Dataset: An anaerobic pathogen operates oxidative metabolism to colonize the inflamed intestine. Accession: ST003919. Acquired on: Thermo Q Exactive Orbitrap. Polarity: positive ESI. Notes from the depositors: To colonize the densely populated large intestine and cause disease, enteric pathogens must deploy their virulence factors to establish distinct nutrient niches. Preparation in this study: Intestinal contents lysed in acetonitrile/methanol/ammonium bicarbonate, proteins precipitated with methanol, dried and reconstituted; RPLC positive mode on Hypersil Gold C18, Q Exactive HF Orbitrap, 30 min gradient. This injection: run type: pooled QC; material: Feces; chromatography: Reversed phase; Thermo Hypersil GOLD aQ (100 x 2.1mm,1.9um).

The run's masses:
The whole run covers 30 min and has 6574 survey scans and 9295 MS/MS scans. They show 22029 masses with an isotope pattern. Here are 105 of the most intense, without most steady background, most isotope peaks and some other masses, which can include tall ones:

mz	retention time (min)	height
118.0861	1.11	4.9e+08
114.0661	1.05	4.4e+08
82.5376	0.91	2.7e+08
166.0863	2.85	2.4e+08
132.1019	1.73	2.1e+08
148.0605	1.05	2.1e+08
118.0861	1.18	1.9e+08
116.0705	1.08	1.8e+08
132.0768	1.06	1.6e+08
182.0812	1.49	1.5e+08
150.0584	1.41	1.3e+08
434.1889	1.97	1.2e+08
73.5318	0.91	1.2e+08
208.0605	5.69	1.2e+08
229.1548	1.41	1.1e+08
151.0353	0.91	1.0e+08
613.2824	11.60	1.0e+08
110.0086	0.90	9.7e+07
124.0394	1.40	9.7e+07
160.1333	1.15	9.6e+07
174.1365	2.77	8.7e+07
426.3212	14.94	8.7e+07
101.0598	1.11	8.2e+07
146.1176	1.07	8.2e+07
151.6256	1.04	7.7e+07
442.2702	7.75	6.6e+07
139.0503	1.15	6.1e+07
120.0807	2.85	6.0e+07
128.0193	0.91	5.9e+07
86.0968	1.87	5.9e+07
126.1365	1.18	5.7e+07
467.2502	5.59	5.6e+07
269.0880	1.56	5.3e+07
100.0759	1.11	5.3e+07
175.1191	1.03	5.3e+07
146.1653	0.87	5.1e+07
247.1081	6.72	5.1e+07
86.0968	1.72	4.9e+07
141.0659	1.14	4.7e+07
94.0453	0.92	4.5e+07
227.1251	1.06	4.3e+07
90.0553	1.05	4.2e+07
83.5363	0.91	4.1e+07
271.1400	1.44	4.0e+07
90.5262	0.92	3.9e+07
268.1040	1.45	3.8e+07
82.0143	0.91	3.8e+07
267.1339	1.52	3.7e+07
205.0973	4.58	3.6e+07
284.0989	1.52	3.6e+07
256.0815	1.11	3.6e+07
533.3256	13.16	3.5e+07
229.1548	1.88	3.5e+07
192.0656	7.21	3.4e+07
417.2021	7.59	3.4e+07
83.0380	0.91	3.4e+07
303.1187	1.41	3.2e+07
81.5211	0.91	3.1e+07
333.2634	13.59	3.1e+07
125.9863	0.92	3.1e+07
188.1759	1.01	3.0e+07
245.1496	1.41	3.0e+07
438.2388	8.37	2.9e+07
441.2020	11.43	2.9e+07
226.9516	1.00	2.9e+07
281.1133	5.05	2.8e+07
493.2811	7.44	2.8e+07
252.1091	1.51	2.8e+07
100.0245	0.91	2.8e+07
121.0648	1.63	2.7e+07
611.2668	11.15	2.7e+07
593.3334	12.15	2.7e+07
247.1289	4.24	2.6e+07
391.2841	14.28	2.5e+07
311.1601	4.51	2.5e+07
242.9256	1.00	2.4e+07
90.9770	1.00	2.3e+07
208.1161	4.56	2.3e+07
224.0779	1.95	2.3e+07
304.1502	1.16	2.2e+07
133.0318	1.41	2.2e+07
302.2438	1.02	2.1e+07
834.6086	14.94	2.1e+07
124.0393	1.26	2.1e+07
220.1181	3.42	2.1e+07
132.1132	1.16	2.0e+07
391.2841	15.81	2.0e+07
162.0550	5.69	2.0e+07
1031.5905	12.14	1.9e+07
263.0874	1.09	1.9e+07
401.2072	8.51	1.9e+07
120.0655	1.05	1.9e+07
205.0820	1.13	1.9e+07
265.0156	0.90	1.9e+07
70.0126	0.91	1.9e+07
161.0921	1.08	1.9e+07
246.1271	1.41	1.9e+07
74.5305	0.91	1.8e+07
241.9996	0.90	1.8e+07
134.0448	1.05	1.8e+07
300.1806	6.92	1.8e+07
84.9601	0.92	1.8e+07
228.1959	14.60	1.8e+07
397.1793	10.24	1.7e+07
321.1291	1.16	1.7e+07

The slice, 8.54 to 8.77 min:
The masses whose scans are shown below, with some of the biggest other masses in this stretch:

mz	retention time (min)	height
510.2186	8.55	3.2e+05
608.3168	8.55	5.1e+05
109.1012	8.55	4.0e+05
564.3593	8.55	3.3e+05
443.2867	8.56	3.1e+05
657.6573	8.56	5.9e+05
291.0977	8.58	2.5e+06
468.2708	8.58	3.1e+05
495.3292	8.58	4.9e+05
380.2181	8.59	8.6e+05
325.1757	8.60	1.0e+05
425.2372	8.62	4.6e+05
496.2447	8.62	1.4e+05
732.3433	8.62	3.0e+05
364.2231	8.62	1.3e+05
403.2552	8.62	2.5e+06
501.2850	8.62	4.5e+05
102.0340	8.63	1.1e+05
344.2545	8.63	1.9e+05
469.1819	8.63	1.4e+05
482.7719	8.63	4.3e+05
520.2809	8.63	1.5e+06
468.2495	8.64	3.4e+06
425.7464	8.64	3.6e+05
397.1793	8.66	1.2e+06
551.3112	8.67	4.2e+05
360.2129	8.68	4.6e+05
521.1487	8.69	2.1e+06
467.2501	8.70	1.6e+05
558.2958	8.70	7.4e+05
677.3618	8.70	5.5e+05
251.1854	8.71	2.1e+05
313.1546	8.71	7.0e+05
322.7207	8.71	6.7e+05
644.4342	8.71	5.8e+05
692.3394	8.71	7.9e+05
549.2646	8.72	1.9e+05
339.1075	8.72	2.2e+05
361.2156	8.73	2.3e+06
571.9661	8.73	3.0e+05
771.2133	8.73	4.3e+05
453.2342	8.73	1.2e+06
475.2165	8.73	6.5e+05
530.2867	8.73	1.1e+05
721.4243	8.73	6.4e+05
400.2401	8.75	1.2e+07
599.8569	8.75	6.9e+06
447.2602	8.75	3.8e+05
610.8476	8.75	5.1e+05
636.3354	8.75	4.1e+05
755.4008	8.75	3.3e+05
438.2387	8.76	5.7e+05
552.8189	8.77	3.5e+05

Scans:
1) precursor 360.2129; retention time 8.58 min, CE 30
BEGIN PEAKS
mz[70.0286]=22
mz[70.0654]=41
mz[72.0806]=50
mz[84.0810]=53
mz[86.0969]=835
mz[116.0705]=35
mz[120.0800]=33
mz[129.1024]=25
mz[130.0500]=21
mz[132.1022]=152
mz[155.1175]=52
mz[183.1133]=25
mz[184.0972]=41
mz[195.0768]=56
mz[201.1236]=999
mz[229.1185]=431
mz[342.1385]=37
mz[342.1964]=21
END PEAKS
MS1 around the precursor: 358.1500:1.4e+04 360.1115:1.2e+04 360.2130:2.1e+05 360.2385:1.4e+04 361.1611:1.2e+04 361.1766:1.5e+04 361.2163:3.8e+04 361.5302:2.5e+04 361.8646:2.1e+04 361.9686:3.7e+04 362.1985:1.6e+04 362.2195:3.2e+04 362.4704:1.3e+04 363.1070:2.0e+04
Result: [M+H]+ of C16H29N3O6; a weak lead is Asp-Ile-Ile, CCC(C)C(NC(=O)C(NC(=O)C(N)CC(=O)O)C(C)CC)C(=O)O or something close to it. Estimated probability 0.51.
Peak assignments:
  70.0654 C4H8N+
  72.0806 C4H10N+
  84.0810 C5H10N+
  86.0969 C5H12N+
  132.1022 C6H14NO2+
  155.1175 C8H15N2O+
  184.0972 C9H14NO3+
  195.0768 C9H11N2O3+
  201.1236 C9H17N2O3+
  229.1185 C10H17N2O4+

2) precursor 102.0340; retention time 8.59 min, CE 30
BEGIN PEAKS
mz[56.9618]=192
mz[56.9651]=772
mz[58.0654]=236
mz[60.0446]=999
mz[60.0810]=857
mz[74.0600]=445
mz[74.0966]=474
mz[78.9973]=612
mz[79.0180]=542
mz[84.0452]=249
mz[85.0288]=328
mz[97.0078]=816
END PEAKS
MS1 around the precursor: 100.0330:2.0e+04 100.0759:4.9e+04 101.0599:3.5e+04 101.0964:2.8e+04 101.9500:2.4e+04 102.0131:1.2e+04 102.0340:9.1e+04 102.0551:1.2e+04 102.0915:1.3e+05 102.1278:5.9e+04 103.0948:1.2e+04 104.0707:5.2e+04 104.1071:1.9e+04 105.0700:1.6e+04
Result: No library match. No formula scored well. The spectrum may be mixed.

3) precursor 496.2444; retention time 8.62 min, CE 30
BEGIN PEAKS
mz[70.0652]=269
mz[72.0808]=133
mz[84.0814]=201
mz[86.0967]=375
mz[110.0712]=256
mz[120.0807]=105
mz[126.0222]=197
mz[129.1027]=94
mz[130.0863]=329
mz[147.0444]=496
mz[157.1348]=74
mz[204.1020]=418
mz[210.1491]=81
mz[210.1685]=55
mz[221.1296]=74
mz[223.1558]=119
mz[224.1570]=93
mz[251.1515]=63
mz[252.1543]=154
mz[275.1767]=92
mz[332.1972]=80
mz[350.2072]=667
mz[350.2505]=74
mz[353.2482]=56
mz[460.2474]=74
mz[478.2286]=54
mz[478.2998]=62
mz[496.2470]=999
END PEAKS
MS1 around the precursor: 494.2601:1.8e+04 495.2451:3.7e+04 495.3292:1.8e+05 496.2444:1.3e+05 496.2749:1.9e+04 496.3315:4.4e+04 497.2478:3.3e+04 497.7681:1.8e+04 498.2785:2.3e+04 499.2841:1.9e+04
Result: C27H34N3O6+; most likely C27H33N3O6 as [M+H]+. No structure assigned. A better scan would help confirm this. Estimated probability 0.91.
Ranked candidates for C27H33N3O6 [M+H]+:
  0.06 COc1ccc2cc1Oc1cc(cc(OC)c1O)C=CC(=O)NCCCCNCCCNC(=O)C=C2
  0.04 COc1cc2ccc1Oc1cc(cc(OC)c1O)C=CC(=O)NCCCCNCCCNC(=O)C=C2 (in silico)
  0.03 COc1c2ccc(c1OC)Oc1cc(ccc1O)C=CC(=O)NCCCNCCCCNC(=O)C=C2
  0.87 something else
Peak assignments:
  70.0652 C4H8N+
  72.0808 C4H10N+
  84.0814 C5H10N+
  86.0967 C5H12N+
  110.0712 C5H8N3+
  120.0807 C8H10N+
  129.1027 C6H13N2O+
  130.0863 C6H12NO2+
  147.0444 C9H7O2+
  204.1020 C12H14NO2+
  210.1491 C12H20NO2+
  221.1296 C12H17N2O2+
  224.1570 C17H20+•
  332.1972 C18H26N3O3+
  350.2072 C18H28N3O4+
  353.2482 C24H33O2+
  496.2470 C27H34N3O6+ (precursor)

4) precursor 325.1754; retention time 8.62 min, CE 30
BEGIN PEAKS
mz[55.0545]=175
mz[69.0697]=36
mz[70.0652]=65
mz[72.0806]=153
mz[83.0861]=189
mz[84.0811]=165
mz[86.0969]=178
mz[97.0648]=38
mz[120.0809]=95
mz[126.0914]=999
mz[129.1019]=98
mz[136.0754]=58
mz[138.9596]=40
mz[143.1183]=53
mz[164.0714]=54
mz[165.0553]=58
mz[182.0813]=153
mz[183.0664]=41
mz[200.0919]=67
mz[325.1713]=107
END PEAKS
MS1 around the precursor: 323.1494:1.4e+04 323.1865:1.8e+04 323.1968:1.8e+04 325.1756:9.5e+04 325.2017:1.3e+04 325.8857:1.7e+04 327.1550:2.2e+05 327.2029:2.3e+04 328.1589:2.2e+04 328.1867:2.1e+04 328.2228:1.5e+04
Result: Ion formula probably C16H25N2O5+. Estimated probability 0.58.
Peak assignments:
  55.0545 C4H7+
  70.0652 C4H8N+
  72.0806 C4H10N+
  83.0861 C6H11+
  84.0811 C5H10N+
  86.0969 C5H12N+
  120.0809 C8H10N+
  126.0914 C7H12NO+
  129.1019 C6H13N2O+
  136.0754 C8H10NO+
  143.1183 C7H15N2O+
  164.0714 C9H10NO2+
  165.0553 C9H9O3+
  182.0813 C9H12NO3+
  183.0664 C9H11O4+
  200.0919 C9H14NO4+

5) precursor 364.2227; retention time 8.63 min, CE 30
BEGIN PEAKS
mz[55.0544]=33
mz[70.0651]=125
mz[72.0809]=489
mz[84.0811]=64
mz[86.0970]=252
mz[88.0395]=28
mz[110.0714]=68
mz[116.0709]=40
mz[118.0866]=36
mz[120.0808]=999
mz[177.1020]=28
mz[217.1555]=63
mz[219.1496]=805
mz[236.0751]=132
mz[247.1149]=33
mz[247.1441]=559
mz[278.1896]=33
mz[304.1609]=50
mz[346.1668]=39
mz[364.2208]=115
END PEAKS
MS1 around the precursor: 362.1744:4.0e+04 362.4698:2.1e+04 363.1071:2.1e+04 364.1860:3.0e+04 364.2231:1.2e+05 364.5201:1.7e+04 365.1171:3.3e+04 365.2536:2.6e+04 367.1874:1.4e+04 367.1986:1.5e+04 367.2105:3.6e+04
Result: [M+H]+ of C19H29N3O4; a weak lead is Val-Phe-Val, CC(C)C(N)C(=O)NC(Cc1ccccc1)C(=O)NC(C(=O)O)C(C)C or something close to it. Estimated probability 0.52. Likely class: Polypeptides.
Peak assignments:
  70.0651 C4H8N+
  72.0809 C4H10N+
  84.0811 C5H10N+
  86.0970 C5H12N+
  110.0714 C5H8N3+
  116.0709 C5H10NO2+
  120.0808 C8H10N+
  217.1555 C10H21N2O3+
  219.1496 C13H19N2O+
  247.1441 C14H19N2O2+
  364.2208 C19H30N3O4+ (precursor)

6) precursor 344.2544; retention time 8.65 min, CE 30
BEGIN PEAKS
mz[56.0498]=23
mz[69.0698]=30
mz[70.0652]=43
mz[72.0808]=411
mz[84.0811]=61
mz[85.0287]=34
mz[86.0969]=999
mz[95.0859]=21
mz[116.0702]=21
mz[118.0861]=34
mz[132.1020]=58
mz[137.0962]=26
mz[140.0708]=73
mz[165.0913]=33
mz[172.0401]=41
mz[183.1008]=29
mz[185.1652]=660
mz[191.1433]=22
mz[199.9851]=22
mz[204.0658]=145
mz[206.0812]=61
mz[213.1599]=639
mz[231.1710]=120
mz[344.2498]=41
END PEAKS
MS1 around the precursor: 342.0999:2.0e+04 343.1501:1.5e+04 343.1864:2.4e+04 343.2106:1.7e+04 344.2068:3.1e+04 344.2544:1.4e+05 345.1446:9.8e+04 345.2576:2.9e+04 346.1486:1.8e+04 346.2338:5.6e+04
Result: C17H34N3O4+; most likely C17H33N3O4 as [M+H]+. No structure assigned. Estimated probability 0.96. Likely class: Polypeptides.
Ranked candidates for C17H33N3O4 [M+H]+:
  0.06 Val-Ile-Ile, CCC(C)C(NC(=O)C(NC(=O)C(N)C(C)C)C(C)CC)C(=O)O
  0.04 Val-Ile-Leu, CCC(C)C(NC(=O)C(N)C(C)C)C(=O)NC(CC(C)C)C(=O)O
  0.03 Val-Leu-Ile, CCC(C)C(NC(=O)C(CC(C)C)NC(=O)C(N)C(C)C)C(=O)O
  0.87 something else
Peak assignments:
  70.0652 C4H8N+
  72.0808 C4H10N+
  84.0811 C5H10N+
  86.0969 C5H12N+
  132.1020 C6H14NO2+
  140.0708 C7H10NO2+
  185.1652 C10H21N2O+
  213.1599 C11H21N2O2+
  231.1710 C11H23N2O3+

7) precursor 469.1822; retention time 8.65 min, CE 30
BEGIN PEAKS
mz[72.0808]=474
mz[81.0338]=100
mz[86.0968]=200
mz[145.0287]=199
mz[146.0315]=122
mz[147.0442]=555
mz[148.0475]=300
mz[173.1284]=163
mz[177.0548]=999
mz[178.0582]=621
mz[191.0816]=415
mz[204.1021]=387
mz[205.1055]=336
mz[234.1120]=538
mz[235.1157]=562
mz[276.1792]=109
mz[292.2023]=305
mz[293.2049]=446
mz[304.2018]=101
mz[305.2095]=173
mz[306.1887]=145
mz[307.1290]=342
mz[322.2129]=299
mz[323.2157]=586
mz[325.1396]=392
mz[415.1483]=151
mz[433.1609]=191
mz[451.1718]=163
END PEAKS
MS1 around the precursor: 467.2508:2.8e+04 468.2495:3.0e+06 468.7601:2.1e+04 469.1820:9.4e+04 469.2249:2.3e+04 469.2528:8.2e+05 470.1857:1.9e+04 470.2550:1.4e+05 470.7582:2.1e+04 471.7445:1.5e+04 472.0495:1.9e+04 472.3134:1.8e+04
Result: Ion formula probably C21H29N2O10+. This ion alone may not settle the call. Estimated probability 0.77. The spectrum may be mixed.
Peak assignments:
  72.0808 C4H10N+
  81.0338 C5H5O+
  86.0968 C5H12N+
  145.0287 C9H5O2+
  147.0442 C9H7O2+
  173.1284 C8H17N2O2+
  177.0548 C10H9O3+
  191.0816 C10H11N2O2+
  204.1021 C12H14NO2+
  234.1120 C13H16NO3+
  307.1290 C15H19N2O5+
  325.1396 C15H21N2O6+
  415.1483 C18H25NO10+•
  433.1609 C21H25N2O8+ loss of 2 H2O
  451.1718 C21H27N2O9+ loss of H2O

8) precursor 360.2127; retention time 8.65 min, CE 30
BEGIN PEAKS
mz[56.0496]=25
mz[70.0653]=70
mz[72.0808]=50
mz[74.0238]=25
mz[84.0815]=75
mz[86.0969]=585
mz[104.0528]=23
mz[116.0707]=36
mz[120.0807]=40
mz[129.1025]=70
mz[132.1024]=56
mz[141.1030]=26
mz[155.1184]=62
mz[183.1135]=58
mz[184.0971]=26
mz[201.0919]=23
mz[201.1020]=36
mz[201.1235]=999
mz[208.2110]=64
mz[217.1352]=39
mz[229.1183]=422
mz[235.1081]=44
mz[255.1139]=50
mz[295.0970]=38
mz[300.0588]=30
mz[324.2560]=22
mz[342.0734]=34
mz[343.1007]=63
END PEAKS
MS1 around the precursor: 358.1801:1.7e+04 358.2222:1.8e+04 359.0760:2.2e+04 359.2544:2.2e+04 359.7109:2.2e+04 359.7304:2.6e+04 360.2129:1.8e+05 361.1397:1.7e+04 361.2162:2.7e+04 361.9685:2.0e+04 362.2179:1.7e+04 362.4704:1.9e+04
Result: [M+H]+ of C16H29N3O6; a weak lead is Asp-Ile-Ile, CCC(C)C(NC(=O)C(NC(=O)C(N)CC(=O)O)C(C)CC)C(=O)O or something close to it. Estimated probability 0.51.
Peak assignments:
  70.0653 C4H8N+
  72.0808 C4H10N+
  84.0815 C5H10N+
  86.0969 C5H12N+
  120.0807 C8H10N+
  129.1025 C6H13N2O+
  132.1024 C6H14NO2+
  155.1184 C8H15N2O+
  183.1135 C9H15N2O2+
  201.1235 C9H17N2O3+
  229.1183 C10H17N2O4+

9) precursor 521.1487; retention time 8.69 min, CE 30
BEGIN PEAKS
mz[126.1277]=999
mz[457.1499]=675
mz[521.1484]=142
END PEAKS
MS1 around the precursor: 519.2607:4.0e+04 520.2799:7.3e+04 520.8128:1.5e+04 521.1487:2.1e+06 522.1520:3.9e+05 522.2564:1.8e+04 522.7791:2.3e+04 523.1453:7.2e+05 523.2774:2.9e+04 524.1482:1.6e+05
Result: C18H35ClN2O9PS+; most likely C18H34ClN2O9PS as [M+H]+. No structure assigned. Estimated probability 0.72. Likely class: Carboxylic acids and derivatives.
Ranked candidates for C18H34ClN2O9PS [M+H]+:
  0.13 CCCC1CC(C(=O)NC(C(C)Cl)C2OC(S(C)=O)C(OP(=O)(O)O)C(O)C2O)N(C)C1
  0.87 something else
Peak assignments:
  126.1277 C8H16N+
  457.1499 C17H31ClN2O8P+ loss of CH4OS
  521.1484 C18H35ClN2O9PS+ (precursor)

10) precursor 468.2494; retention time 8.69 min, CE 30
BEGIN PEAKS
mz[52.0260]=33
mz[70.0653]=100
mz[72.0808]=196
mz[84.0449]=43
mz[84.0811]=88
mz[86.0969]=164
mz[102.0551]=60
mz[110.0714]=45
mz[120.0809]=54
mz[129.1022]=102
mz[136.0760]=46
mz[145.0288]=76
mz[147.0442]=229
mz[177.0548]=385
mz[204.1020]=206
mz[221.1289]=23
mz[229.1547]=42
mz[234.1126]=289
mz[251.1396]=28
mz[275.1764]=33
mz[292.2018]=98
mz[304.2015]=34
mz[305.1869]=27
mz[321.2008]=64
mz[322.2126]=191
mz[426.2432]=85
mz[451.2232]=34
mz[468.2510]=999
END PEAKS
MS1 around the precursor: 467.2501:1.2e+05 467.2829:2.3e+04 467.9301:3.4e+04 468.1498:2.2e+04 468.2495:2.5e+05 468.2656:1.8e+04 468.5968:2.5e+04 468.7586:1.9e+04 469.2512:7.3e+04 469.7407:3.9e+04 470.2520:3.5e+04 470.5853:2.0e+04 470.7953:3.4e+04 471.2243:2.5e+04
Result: C26H34N3O5+; most likely C26H33N3O5 as [M+H]+. No structure assigned. Estimated probability 0.94.
Ranked candidates for C26H33N3O5 [M+H]+:
  0.22 COc1cc(C=CC(=O)NCCCN(CCCCN)C(=O)C=Cc2ccc(O)cc2)ccc1O
  0.21 COc1cc(C=CC(=O)N(CCCCN)CCCNC(=O)C=Cc2ccc(O)cc2)ccc1O
  0.05 COc1cc(C=CC(=O)N(CCCN)CCCCNC(=O)C=Cc2ccc(O)cc2)ccc1O
  0.03 COc1cc(C=CC(=O)NCCCCNCCCNC(=O)C=Cc2ccc(O)cc2)ccc1O
  0.49 something else
Peak assignments:
  70.0653 C4H8N+
  72.0808 C4H10N+
  84.0449 C4H6NO+
  84.0811 C5H10N+
  86.0969 C5H12N+
  102.0551 C4H8NO2+
  110.0714 C5H8N3+
  120.0809 C8H10N+
  129.1022 C6H13N2O+
  136.0760 C8H10NO+
  145.0288 C9H5O2+
  147.0442 C9H7O2+
  177.0548 C10H9O3+
  204.1020 C12H14NO2+
  221.1289 C12H17N2O2+
  229.1547 C11H21N2O3+
  234.1126 C13H16NO3+
  251.1396 C13H19N2O3+
  275.1764 C16H23N2O2+
  292.2018 C16H26N3O2+
  304.2015 C17H26N3O2+
  305.1869 C17H25N2O3+
  322.2126 C17H28N3O3+
  451.2232 C26H31N2O5+ loss of NH3
  468.2510 C26H34N3O5+ (precursor)

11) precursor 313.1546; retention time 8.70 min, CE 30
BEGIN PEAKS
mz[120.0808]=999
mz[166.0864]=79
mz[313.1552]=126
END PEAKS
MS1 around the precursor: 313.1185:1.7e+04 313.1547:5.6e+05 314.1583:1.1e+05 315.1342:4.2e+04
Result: Likely Phe-Phe, NC(Cc1ccccc1)C(=O)NC(Cc1ccccc1)C(=O)O or a close isomer (C18H20N2O3, [M+H]+). Estimated probability 0.87. Likely class: Carboxylic acids and derivatives.
Peak assignments:
  120.0808 C8H10N+
  166.0864 C9H12NO2+
  313.1552 C18H21N2O3+ (precursor)

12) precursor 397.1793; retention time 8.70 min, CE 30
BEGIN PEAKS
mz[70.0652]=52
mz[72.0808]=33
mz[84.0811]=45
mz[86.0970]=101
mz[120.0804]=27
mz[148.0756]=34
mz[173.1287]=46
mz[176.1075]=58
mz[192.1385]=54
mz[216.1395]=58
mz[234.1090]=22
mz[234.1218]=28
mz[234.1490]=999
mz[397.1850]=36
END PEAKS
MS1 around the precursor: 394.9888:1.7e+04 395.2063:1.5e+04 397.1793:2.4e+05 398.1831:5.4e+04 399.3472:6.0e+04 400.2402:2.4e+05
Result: Ion formula probably C19H29N2O5S+. Estimated probability 0.81. Likely class: Carboxylic acids and derivatives.
Peak assignments:
  70.0652 C4H8N+
  84.0811 C5H10N+
  86.0970 C5H12N+
  173.1287 C8H17N2O2+
  176.1075 C11H14NO+
  192.1385 C12H18NO+
  216.1395 C14H18NO+
  234.1490 C14H20NO2+

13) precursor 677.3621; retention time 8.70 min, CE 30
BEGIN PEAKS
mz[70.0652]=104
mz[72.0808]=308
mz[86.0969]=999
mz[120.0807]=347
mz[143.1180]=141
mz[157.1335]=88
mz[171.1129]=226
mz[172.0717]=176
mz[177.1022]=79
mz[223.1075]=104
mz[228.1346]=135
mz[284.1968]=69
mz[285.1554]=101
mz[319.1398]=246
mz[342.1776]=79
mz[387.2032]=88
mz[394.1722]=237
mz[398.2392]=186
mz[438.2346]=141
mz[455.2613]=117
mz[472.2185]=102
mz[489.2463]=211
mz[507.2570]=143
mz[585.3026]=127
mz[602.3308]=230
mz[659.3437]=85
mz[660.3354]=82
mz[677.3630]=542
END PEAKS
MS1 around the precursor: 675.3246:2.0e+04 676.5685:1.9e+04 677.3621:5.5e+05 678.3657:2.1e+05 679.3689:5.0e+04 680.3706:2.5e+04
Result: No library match. Candidate ion formulas, none certain: C31H49N8O9+ 0.20. Losses from the precursor: C2H5NO2 to 602.3308. By mass alone: 172.0717 C6H10N3O3+, 171.1129 C8H15N2O2+, 157.1335 C8H17N2O+, 143.1180 C7H15N2O+, 120.0807 C8H10N+, 86.0969 C5H12N+, 72.0808 C4H10N+, 70.0652 C4H8N+.

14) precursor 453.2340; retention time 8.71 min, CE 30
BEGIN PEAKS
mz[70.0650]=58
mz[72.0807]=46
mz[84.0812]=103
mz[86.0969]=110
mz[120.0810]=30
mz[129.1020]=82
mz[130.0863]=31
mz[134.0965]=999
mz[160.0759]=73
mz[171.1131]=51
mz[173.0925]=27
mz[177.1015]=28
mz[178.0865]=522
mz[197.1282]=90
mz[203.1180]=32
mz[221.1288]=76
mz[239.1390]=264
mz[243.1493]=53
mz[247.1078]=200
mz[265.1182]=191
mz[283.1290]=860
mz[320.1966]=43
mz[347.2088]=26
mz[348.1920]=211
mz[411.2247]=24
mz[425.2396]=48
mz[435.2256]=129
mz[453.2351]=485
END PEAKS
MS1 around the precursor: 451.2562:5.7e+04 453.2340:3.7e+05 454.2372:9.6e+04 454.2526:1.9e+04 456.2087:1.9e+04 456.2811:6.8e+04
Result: Ion formula probably C21H33N4O7+. Estimated probability 0.63.
Peak assignments:
  70.0650 C4H8N+
  72.0807 C4H10N+
  84.0812 C5H10N+
  86.0969 C5H12N+
  129.1020 C6H13N2O+
  134.0965 C9H12N+
  160.0759 C10H10NO+
  171.1131 C8H15N2O2+
  178.0865 C10H12NO2+
  197.1282 C10H17N2O2+
  221.1288 C12H17N2O2+
  239.1390 C12H19N2O3+
  243.1493 C15H19N2O+
  247.1078 C13H15N2O3+
  265.1182 C13H17N2O4+
  283.1290 C13H19N2O5+
  320.1966 C17H26N3O3+
  348.1920 C18H26N3O4+
  425.2396 C20H33N4O6+ loss of CO
  453.2351 C21H33N4O7+ (precursor)

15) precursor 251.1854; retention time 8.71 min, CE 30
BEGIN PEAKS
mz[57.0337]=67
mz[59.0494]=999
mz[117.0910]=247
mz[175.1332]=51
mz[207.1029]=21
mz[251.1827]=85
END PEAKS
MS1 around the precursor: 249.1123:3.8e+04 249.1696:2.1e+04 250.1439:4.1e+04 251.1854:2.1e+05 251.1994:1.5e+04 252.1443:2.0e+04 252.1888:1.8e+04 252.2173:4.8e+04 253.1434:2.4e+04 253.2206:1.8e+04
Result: [M+H]+ of C12H26O5; best candidate, uncertain: Tetrapropylene glycol, CC(O)COC(C)COC(C)COC(C)CO. Estimated probability 0.53. Likely class: Organooxygen compounds.
Ranked candidates for C12H26O5 [M+H]+:
  0.53 Tetrapropylene glycol, CC(O)COC(C)COC(C)COC(C)CO
  0.07 CC(O)COCC(C)OC(C)COCC(C)O
  0.06 1-[2-[2-(2-hydroxypropoxy)propoxy]propoxy]propan-2-ol, CC(O)COCC(C)OCC(C)OCC(C)O
  0.04 3-[3-[3-(3-hydroxypropoxy)propoxy]propoxy]propan-1-ol, OCCCOCCCOCCCOCCCO
  0.30 something else
Peak assignments:
  57.0337 C3H5O+
  59.0494 C3H7O+
  117.0910 C6H13O2+
  175.1332 C9H19O3+ loss of C3H8O2
  251.1827 C12H27O5+ (precursor)

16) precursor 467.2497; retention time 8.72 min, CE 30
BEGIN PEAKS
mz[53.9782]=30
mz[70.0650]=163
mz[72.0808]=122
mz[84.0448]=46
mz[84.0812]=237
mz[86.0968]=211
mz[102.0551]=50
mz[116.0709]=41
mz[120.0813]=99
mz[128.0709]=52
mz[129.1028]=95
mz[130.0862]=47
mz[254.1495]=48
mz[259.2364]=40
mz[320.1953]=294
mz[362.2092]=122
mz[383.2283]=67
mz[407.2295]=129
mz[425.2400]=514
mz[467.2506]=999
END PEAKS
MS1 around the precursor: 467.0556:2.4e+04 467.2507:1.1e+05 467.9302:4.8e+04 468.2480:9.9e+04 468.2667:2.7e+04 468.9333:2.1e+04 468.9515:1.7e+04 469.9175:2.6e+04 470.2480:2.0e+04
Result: Ion formula probably C22H35N4O7+. The call may need more than this one scan. Estimated probability 0.75.
Ranked candidates for C22H34N4O7 [M+H]+:
  0.08 CC(C)CC(NC(=O)C(NC(=O)C(N)Cc1ccccc1)C(C)O)C(=O)NC(CO)C(=O)O (in silico)
  0.03 CCC(C)C(NC(=O)C(NC(=O)C(N)Cc1ccccc1)C(C)O)C(=O)NC(CO)C(=O)O (in silico)
  0.89 something else
Peak assignments:
  70.0650 C4H8N+
  72.0808 C4H10N+
  84.0448 C4H6NO+
  84.0812 C5H10N+
  86.0968 C5H12N+
  102.0551 C4H8NO2+
  116.0709 C5H10NO2+
  120.0813 C8H10N+
  128.0709 C6H10NO2+
  129.1028 C6H13N2O+
  130.0862 C6H12NO2+
  254.1495 C12H20N3O3+
  383.2283 C18H31N4O5+ loss of C4H4O2
  407.2295 C20H31N4O5+ loss of C2H4O2
  425.2400 C20H33N4O6+ loss of C2H2O
  467.2506 C22H35N4O7+ (precursor)

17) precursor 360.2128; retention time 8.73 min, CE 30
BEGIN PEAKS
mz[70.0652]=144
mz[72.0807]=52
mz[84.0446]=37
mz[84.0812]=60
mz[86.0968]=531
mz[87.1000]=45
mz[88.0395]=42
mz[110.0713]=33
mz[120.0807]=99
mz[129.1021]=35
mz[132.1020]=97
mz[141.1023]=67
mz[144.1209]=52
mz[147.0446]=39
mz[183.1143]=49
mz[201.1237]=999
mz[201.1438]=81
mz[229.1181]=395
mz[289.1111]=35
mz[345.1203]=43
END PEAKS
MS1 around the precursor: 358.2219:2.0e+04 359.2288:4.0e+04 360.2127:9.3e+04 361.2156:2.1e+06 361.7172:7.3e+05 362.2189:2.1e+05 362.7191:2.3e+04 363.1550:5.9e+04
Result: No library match. No formula scored well. By mass alone: 141.1023 C7H13N2O+, 132.1020 C6H14NO2+, 120.0807 C8H10N+, 86.0968 C5H12N+, 84.0812 C5H10N+, 72.0807 C4H10N+, 70.0652 C4H8N+.

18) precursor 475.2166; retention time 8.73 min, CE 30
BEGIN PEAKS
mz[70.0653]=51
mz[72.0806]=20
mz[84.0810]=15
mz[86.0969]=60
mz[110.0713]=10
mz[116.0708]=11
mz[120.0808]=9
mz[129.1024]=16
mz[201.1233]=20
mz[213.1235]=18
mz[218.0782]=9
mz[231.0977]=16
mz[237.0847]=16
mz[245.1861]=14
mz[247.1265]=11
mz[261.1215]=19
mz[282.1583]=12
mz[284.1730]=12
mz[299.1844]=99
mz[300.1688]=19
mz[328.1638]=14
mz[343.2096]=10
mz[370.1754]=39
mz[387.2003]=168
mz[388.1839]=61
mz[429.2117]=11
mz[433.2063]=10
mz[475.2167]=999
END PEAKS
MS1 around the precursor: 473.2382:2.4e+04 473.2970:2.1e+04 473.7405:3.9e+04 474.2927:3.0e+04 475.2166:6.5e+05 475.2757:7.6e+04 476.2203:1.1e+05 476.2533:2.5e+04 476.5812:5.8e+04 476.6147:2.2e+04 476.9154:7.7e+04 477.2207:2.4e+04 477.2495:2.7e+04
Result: C21H32N4NaO7+; most likely C21H32N4O7 as [M+Na]+. No structure assigned. Estimated probability 0.78.
Peak assignments:
  70.0653 C4H8N+
  72.0806 C4H10N+
  84.0810 C5H10N+
  86.0969 C5H12N+
  110.0713 C5H8N3+
  116.0708 C5H10NO2+
  120.0808 C8H10N+
  129.1024 C6H13N2O+
  201.1233 C9H17N2O3+
  213.1235 C10H17N2O3+
  231.0977 C9H15N2O5+
  237.0847 C9H14N2NaO4+
  245.1861 C12H25N2O3+
  247.1265 C8H20N2NaO5+
  261.1215 C12H18N2NaO3+
  282.1583 C15H21N3NaO+
  284.1730 C15H23N3NaO+
  299.1844 C15H24N4NaO+
  300.1688 C15H23N3NaO2+
  328.1638 C16H23N3NaO3+
  387.2003 C18H28N4NaO4+ loss of C3H4O3
  388.1839 C18H27N3NaO5+ loss of C3H5NO2
  429.2117 C20H30N4NaO5+ loss of CH2O2
  433.2063 C19H30N4NaO6+ loss of C2H2O
  475.2167 C21H32N4NaO7+ (precursor)

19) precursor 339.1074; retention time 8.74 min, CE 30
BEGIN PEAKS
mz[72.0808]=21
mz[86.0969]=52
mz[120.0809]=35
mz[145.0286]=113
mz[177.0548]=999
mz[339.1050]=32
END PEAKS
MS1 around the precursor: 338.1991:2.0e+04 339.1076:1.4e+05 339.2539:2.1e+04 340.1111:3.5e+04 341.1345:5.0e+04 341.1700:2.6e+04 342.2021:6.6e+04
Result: Ion formula probably C16H19O8+. Estimated probability 0.84.
Peak assignments:
  145.0286 C9H5O2+
  177.0548 C10H9O3+
  339.1050 C16H19O8+ (precursor)

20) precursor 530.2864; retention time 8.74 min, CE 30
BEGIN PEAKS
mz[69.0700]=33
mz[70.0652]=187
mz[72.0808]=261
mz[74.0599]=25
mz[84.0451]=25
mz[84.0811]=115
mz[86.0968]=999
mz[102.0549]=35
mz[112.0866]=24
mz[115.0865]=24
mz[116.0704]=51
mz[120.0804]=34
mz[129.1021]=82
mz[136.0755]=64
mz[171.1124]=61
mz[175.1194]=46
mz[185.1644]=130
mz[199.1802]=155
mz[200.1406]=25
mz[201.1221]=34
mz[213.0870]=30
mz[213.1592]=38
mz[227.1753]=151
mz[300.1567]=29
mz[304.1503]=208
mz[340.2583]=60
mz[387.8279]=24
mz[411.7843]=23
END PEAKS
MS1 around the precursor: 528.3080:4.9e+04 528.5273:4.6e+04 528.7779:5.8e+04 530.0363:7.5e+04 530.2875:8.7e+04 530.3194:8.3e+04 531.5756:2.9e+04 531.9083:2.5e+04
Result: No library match. No formula scored well. By mass alone: 136.0755 C8H10NO+, 129.1021 C6H13N2O+, 116.0704 C5H10NO2+, 86.0968 C5H12N+, 84.0811 C5H10N+, 72.0808 C4H10N+, 70.0652 C4H8N+. The spectrum may be mixed.

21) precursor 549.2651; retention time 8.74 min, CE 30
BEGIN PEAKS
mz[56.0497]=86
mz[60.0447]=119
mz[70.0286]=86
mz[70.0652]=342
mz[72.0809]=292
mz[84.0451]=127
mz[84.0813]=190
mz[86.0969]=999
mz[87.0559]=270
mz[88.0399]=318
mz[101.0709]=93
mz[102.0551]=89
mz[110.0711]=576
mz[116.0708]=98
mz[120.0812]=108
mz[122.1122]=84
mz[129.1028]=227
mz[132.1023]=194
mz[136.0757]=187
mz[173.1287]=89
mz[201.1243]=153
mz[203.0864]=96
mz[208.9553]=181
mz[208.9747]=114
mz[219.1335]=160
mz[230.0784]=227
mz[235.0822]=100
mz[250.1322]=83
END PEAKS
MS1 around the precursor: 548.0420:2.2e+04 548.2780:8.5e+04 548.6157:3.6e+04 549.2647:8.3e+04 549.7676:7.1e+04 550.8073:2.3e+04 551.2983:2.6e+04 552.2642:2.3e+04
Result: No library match. No formula scored well. By mass alone: 173.1287 C8H17N2O2+, 136.0757 C8H10NO+, 132.1023 C6H14NO2+, 129.1028 C6H13N2O+, 120.0812 C8H10N+, 116.0708 C5H10NO2+, 110.0711 C5H8N3+, 102.0551 C4H8NO2+, 101.0709 C4H9N2O+, 86.0969 C5H12N+, 84.0813 C5H10N+, 72.0809 C4H10N+, 70.0652 C4H8N+, 70.0286 C3H4NO+, 60.0447 C2H6NO+, 56.0497 C3H6N+. The spectrum may be mixed.

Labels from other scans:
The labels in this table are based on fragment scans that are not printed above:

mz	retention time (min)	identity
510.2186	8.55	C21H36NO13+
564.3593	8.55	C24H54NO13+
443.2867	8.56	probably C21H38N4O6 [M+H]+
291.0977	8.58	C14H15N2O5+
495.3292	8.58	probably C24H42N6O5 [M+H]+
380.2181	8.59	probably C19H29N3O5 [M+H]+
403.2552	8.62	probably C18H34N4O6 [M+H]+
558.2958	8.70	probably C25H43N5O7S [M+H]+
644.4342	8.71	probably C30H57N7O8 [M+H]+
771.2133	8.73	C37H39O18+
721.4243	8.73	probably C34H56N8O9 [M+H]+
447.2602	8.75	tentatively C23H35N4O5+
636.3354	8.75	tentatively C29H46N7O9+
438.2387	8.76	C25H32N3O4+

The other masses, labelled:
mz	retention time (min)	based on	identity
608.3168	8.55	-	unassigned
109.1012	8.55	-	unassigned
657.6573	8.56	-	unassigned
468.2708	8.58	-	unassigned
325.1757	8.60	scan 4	tentatively C16H25N2O5+
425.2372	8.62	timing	probably [M+Na]+ of the molecule that gives 403.2552 (C18H34N4O6)
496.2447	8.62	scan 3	probably C27H33N3O6 [M+H]+
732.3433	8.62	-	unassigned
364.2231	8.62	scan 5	tentatively Val-Phe-Val or an isomer, C19H29N3O4 [M+H]+
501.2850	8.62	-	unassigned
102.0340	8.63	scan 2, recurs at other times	unassigned (perhaps background, or a peak's tail)
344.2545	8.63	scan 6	probably C17H33N3O4 [M+H]+
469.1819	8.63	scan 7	tentatively C21H29N2O10+ (the spectrum may be mixed)
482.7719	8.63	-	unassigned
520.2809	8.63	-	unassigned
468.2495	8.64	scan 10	probably C26H33N3O5 [M+H]+
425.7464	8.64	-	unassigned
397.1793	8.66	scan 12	tentatively C19H29N2O5S+
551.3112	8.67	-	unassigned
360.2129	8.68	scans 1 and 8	tentatively Asp-Ile-Ile or an isomer, C16H29N3O6 [M+H]+
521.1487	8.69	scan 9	probably C18H34ClN2O9PS [M+H]+
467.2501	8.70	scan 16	tentatively C22H35N4O7+
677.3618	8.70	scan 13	unassigned
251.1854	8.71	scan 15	tentatively Tetrapropylene glycol, C12H26O5 [M+H]+, usually a lab contaminant
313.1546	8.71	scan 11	likely Phe-Phe or an isomer, C18H20N2O3 [M+H]+
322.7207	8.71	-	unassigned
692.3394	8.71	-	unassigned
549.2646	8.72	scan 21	unassigned
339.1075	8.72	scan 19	tentatively C16H19O8+
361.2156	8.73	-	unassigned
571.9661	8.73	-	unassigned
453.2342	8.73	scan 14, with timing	probably [M+H]+ of the molecule that gives 475.2165 (C21H32N4O7)
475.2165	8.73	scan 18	probably C21H32N4O7 [M+Na]+
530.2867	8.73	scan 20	unassigned
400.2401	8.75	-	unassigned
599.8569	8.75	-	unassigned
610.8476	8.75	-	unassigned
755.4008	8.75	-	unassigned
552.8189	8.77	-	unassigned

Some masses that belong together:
- At 8.62 min, 2 masses probably come from one molecule, C18H34N4O6: 403.2552 [M+H]+ and 425.2372 [M+Na]+.
- At 8.73 min, 2 masses probably come from one molecule, C21H32N4O7: 475.2165 [M+Na]+ and 453.2342 [M+H]+.